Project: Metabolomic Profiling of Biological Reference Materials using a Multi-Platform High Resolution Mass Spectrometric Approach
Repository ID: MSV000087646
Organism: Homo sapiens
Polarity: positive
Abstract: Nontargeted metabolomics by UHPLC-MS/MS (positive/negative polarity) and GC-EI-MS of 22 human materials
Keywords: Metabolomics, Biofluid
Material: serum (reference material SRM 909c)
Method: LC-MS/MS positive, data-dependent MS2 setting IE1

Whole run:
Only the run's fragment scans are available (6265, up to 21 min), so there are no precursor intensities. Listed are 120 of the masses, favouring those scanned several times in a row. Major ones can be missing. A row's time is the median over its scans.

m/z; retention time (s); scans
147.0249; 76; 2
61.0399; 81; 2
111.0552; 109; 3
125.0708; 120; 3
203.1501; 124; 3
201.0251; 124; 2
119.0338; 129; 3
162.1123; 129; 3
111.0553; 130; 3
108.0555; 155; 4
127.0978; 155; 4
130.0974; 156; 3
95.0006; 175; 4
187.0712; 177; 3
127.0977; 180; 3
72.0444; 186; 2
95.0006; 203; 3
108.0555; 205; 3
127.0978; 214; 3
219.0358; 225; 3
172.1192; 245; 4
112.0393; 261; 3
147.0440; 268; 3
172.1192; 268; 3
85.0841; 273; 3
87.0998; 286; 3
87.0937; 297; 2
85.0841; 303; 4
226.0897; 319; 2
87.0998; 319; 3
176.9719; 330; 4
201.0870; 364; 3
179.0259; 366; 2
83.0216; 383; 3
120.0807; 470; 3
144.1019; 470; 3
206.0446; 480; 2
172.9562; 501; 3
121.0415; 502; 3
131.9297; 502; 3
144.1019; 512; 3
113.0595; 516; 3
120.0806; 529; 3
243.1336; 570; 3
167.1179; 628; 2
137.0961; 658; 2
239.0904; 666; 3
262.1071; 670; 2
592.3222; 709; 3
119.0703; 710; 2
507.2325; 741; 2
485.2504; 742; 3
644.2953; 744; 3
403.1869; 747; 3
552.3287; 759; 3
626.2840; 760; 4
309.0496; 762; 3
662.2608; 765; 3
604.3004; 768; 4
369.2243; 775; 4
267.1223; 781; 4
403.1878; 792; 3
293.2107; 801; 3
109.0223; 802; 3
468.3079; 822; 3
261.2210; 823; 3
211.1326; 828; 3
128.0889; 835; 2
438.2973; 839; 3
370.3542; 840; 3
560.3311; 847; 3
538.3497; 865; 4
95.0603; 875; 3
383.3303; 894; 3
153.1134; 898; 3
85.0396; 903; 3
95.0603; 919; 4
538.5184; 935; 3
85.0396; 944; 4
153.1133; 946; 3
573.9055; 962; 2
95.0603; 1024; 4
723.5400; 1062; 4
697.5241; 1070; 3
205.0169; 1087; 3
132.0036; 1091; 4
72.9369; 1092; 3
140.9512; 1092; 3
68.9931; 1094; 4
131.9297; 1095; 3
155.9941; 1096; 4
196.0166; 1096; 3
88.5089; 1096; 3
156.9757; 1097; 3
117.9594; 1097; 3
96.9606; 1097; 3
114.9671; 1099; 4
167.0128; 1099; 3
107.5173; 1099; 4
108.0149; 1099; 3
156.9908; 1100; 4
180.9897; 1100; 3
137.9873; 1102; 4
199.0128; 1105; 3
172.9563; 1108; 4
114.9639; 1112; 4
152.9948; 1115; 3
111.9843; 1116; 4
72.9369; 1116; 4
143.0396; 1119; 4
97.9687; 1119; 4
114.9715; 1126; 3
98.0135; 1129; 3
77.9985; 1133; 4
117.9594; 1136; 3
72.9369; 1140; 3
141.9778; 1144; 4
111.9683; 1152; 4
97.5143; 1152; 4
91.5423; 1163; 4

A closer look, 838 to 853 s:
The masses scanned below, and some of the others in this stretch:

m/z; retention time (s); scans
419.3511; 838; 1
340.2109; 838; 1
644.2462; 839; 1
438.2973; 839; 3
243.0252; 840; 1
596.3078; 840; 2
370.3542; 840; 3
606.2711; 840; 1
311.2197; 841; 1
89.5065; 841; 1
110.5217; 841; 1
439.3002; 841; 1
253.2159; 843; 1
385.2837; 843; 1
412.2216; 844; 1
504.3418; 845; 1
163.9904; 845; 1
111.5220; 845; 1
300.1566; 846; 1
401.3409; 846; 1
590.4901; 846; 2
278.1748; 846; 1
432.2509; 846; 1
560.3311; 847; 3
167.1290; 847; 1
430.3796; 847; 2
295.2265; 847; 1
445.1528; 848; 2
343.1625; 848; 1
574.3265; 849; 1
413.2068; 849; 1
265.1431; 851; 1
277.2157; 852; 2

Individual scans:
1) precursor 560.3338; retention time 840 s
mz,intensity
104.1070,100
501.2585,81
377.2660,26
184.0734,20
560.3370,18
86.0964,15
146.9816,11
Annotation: Likely the lipid LPC 18:1;O (C26H52NO8P, [M+Na]+).
Annotated peaks:
  86.0964: C5H12N+
  104.1070: C5H14NO+
  146.9816: C2H5NaO4P+
  377.2660: C21H38NaO4+ (C5H14NO4P lost)
  501.2585: C23H43NaO8P+ (C3H9N lost)
  560.3370: C26H52NNaO8P+ precursor

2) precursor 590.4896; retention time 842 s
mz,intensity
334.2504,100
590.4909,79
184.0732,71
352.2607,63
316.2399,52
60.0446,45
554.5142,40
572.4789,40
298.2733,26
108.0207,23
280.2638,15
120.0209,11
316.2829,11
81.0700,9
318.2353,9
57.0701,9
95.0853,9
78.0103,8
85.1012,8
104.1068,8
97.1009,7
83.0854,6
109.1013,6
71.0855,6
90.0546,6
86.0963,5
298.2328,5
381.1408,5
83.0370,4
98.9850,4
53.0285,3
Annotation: Mass differences fit H2O to 572.4789, HCl to 554.5142. Fragments with one fitting formula: 109.1013 C8H13+, 104.1068 C5H14NO+, 97.1009 C7H13+, 95.0853 C7H11+, 90.0546 C3H8NO2+, 86.0963 C5H12N+, 85.1012 C6H13+, 83.0854 C6H11+, 81.0700 C6H9+, 71.0855 C5H11+, 60.0446 C2H6NO+, 57.0701 C4H9+. Ranked ion formulas (unconfirmed): C33H69NO5P+, score 0.48.

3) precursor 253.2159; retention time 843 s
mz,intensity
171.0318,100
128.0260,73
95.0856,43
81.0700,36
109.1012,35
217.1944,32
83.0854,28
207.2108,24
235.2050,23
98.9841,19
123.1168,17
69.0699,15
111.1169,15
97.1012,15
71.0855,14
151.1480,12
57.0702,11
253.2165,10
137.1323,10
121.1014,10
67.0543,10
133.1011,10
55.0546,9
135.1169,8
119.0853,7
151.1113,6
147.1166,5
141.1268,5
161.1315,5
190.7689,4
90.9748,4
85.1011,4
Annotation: The ion is C16H29O2+.
Annotated peaks:
  55.0546: C4H7+ (C12H22O2 lost)
  57.0702: C4H9+ (C12H20O2 lost)
  67.0543: C5H7+ (C11H22O2 lost)
  69.0699: C5H9+ (C11H20O2 lost)
  71.0855: C5H11+ (C11H18O2 lost)
  81.0700: C6H9+ (C10H20O2 lost)
  83.0854: C6H11+ (C10H18O2 lost)
  85.1011: C6H13+ (C10H16O2 lost)
  95.0856: C7H11+ (C9H18O2 lost)
  97.1012: C7H13+ (C9H16O2 lost)
  109.1012: C8H13+ (C8H16O2 lost)
  111.1169: C8H15+ (C8H14O2 lost)
  119.0853: C9H11+
  121.1014: C9H13+ (C7H16O2 lost)
  123.1168: C9H15+ (C7H14O2 lost)
  133.1011: C10H13+
  135.1169: C10H15+ (C6H14O2 lost)
  137.1323: C10H17+ (C6H12O2 lost)
  141.1268: C9H17O+ (C7H12O lost)
  151.1113: C10H15O+ (C6H14O lost)
  151.1480: C11H19+ (C5H10O2 lost)
  207.2108: C15H27+ (CH2O2 lost)
  217.1944: C16H25+ (2 H2O lost)
  235.2050: C16H27O+ (H2O lost)
  253.2165: C16H29O2+ precursor

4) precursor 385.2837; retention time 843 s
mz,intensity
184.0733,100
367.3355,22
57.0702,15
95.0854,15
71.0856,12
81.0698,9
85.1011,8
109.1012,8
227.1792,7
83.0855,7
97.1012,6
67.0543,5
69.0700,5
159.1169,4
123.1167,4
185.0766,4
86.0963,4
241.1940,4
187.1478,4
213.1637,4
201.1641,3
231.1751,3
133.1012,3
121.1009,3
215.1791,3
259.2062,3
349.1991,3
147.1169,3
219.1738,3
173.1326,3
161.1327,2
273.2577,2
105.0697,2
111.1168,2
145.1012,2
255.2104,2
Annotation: Fragments with one fitting formula: 109.1012 C8H13+, 97.1012 C7H13+, 95.0854 C7H11+, 85.1011 C6H13+, 83.0855 C6H11+, 81.0698 C6H9+, 71.0856 C5H11+, 57.0702 C4H9+.

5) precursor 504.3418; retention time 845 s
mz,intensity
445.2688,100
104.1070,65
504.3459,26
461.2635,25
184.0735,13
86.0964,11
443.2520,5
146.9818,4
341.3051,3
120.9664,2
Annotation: Likely the lipid LPC O-16:0 (C24H52NO6P, [M+Na]+).
Annotated peaks:
  86.0964: C5H12N+
  104.1070: C5H14NO+
  445.2688: C21H43NaO6P+ (C3H9N lost)
  504.3459: C24H52NNaO6P+ precursor

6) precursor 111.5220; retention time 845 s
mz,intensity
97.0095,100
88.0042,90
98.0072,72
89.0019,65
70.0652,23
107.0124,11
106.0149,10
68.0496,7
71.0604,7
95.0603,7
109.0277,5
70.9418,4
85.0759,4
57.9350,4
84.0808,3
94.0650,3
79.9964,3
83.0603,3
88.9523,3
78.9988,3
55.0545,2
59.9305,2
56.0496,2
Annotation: Not annotated.

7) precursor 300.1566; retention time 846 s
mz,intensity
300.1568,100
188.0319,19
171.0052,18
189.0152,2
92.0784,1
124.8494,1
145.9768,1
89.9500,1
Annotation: Best ion formula, uncertain: C16H23NNaO3+. Class: Benzene and substituted derivatives.
Annotated peaks:
  188.0319: C8H7NNaO3+ (C8H16 lost)
  300.1568: C16H23NNaO3+ precursor
Candidates for C16H23NO3 [M+Na]+, with the chance of each:
  2-(2,4,4-trimethylpentan-2-ylcarbamoyl)benzoic acid, CC(C)(C)CC(C)(C)NC(=O)c1ccccc1C(=O)O (0.12)
  something else (0.88)

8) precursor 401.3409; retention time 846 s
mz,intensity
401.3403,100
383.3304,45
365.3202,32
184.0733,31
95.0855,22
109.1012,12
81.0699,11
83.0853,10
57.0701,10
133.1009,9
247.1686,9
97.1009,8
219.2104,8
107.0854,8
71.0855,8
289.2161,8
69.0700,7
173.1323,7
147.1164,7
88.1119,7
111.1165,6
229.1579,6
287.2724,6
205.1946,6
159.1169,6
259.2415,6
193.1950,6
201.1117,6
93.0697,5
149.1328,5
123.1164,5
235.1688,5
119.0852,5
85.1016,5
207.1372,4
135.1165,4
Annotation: Mass differences fit H2O to 383.3304, 2 H2O to 365.3202. Fragments with one fitting formula: 173.1323 C13H17+, 159.1169 C12H15+, 149.1328 C11H17+, 147.1164 C11H15+, 135.1165 C10H15+, 133.1009 C10H13+, 123.1164 C9H15+, 119.0852 C9H11+, 111.1165 C8H15+, 109.1012 C8H13+, 107.0854 C8H11+, 97.1009 C7H13+, 95.0855 C7H11+, 93.0697 C7H9+, 88.1119 C5H14N+, 85.1016 C6H13+, 83.0853 C6H11+, 81.0699 C6H9+, 71.0855 C5H11+, 69.0700 C5H9+, 57.0701 C4H9+.

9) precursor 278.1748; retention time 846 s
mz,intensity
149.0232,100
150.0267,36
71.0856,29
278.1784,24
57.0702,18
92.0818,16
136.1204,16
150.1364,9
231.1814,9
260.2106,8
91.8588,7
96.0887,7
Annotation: Best ion formula, uncertain: C16H24NO3+.
Annotated peaks:
  57.0702: C4H9+
  71.0856: C5H11+
  149.0232: C8H5O3+ (C8H19N lost)

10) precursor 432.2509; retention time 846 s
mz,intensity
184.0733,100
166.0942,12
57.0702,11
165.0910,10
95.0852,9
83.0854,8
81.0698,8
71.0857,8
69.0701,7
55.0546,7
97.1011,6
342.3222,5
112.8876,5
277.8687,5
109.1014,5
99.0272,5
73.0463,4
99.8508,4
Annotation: Fragments with one fitting formula: 97.1011 C7H13+, 95.0852 C7H11+, 83.0854 C6H11+, 81.0698 C6H9+, 71.0857 C5H11+, 69.0701 C5H9+, 57.0702 C4H9+, 55.0546 C4H7+. Ranked ion formulas (unconfirmed): C21H39NO6P+, score 0.41.

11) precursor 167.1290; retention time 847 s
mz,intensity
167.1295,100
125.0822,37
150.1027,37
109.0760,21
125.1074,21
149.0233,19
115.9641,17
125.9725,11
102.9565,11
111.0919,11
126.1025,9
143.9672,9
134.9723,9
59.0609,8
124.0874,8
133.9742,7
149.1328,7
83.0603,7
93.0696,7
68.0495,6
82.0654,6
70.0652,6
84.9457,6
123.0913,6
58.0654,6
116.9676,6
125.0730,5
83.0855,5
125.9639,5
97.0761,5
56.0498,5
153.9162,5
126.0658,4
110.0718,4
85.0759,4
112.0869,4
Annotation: The ion is C8H15N4+.
Annotated peaks:
  56.0498: C3H6N+ (C5H9N3 lost)
  58.0654: C3H8N+ (C5H7N3 lost)
  59.0609: C2H7N2+ (C6H8N2 lost)
  68.0495: C4H6N+ (C4H9N3 lost)
  70.0652: C4H8N+ (C4H7N3 lost)
  82.0654: C5H8N+ (C3H7N3 lost)
  83.0603: C4H7N2+ (C4H8N2 lost)
  83.0855: C6H11+ (C2H4N4 lost)
  85.0759: C4H9N2+ (C4H6N2 lost)
  97.0761: C5H9N2+ (C3H6N2 lost)
  109.0760: C6H9N2+ (C2H6N2 lost)
  110.0718: C5H8N3+ (C3H7N lost)
  111.0919: C6H11N2+ (C2H4N2 lost)
  112.0869: C5H10N3+ (C3H5N lost)
  123.0913: C7H11N2+ (CH4N2 lost)
  124.0874: C6H10N3+ (C2H5N lost)
  125.0822: C5H9N4+ (C3H6 lost)
  125.1074: C7H13N2+ (CH2N2 lost)
  126.1025: C6H12N3+ (C2H3N lost)
  150.1027: C8H12N3+ (NH3 lost)
  167.1295: C8H15N4+ precursor

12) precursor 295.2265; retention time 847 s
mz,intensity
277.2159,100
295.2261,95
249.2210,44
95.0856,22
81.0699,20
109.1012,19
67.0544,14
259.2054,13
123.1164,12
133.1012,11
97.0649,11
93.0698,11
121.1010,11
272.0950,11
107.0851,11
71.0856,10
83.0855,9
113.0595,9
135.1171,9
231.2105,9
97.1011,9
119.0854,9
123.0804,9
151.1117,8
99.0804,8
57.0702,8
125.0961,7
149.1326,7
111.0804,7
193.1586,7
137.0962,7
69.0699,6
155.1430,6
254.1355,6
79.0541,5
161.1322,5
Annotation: The ion is C18H31O3+.
Annotated peaks:
  57.0702: C4H9+
  67.0544: C5H7+
  69.0699: C5H9+
  71.0856: C5H11+
  79.0541: C6H7+
  81.0699: C6H9+
  83.0855: C6H11+
  93.0698: C7H9+
  95.0856: C7H11+
  97.0649: C6H9O+ (C12H22O2 lost)
  97.1011: C7H13+ (C11H18O3 lost)
  99.0804: C6H11O+ (C12H20O2 lost)
  107.0851: C8H11+ (C10H20O3 lost)
  109.1012: C8H13+ (C10H18O3 lost)
  111.0804: C7H11O+ (C11H20O2 lost)
  113.0595: C6H9O2+ (C12H22O lost)
  119.0854: C9H11+ (C9H20O3 lost)
  121.1010: C9H13+ (C9H18O3 lost)
  123.0804: C8H11O+ (C10H20O2 lost)
  123.1164: C9H15+ (C9H16O3 lost)
  125.0961: C8H13O+ (C10H18O2 lost)
  133.1012: C10H13+ (C8H18O3 lost)
  135.1171: C10H15+ (C8H16O3 lost)
  137.0962: C9H13O+ (C9H18O2 lost)
  149.1326: C11H17+ (C7H14O3 lost)
  151.1117: C10H15O+ (C8H16O2 lost)
  155.1430: C10H19O+ (C8H12O2 lost)
  161.1322: C12H17+ (C6H14O3 lost)
  193.1586: C13H21O+ (C5H10O2 lost)
  231.2105: C17H27+ (CH2O2 + H2O lost)
  249.2210: C17H29O+ (CH2O2 lost)
  259.2054: C18H27O+ (2 H2O lost)
  277.2159: C18H29O2+ (H2O lost)
  295.2261: C18H31O3+ precursor

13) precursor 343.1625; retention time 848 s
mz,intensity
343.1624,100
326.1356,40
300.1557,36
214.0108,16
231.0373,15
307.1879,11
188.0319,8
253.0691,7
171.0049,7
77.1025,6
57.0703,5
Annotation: Best ion formula, uncertain: C17H24N2NaO4+.
Annotated peaks:
  57.0703: C4H9+
  188.0319: C8H7NNaO3+ (C9H17NO lost)
  214.0108: C9H5NNaO4+ (C8H19N lost)
  231.0373: C9H8N2NaO4+ (C8H16 lost)
  326.1356: C17H21NNaO4+ (NH3 lost)
  343.1624: C17H24N2NaO4+ precursor

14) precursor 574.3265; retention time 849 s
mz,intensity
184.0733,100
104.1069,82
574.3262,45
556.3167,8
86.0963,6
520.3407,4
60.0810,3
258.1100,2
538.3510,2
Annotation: The ion is C26H54ClNO8P+. Class: Glycerophospholipids.
Annotated peaks:
  86.0963: C5H12N+
  104.1069: C5H14NO+
  520.3407: C26H51NO7P+
  556.3167: C26H52ClNO7P+ (H2O lost)
  574.3262: C26H54ClNO8P+ precursor
Candidates for C26H54ClNO8P [M]+, with the chance of each:
  CCCCCCCCC(O)C(Cl)CCCCCCCC(=O)OC(CO)CO[P+]([O-])(O)OCC[N+](C)(C)C (0.14)
  something else (0.86)

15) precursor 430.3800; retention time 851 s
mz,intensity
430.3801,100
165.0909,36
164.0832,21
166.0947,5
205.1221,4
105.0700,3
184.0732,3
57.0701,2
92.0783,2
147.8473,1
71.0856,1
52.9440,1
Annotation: Fragments with one fitting formula: 105.0700 C8H9+, 57.0701 C4H9+. Ranked ion formulas (unconfirmed): C25H53NO2P+, score 0.16.

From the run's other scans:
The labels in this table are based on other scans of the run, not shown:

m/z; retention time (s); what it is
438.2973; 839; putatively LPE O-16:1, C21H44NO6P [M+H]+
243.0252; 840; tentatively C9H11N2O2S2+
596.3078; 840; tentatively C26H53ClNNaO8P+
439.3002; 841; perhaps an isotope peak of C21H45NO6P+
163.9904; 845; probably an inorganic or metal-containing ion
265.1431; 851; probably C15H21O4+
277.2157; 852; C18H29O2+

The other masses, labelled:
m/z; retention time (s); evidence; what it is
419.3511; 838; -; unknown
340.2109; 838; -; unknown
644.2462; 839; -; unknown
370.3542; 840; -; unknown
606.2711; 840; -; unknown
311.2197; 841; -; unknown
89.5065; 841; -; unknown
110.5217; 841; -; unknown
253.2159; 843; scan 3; C16H29O2+
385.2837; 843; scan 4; unknown
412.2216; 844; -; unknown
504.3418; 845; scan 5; likely LPC O-16:0, C24H52NO6P [M+Na]+
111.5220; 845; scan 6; unknown
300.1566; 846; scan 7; tentatively C16H23NNaO3+
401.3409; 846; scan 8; unknown
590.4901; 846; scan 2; unknown
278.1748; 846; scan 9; tentatively C16H24NO3+
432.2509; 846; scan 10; unknown
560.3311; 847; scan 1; likely LPC 18:1;O, C26H52NO8P [M+Na]+
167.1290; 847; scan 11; C8H15N4+
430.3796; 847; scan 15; unknown
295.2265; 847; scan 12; C18H31O3+
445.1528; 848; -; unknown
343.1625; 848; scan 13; tentatively C17H24N2NaO4+
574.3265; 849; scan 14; C26H54ClNO8P+
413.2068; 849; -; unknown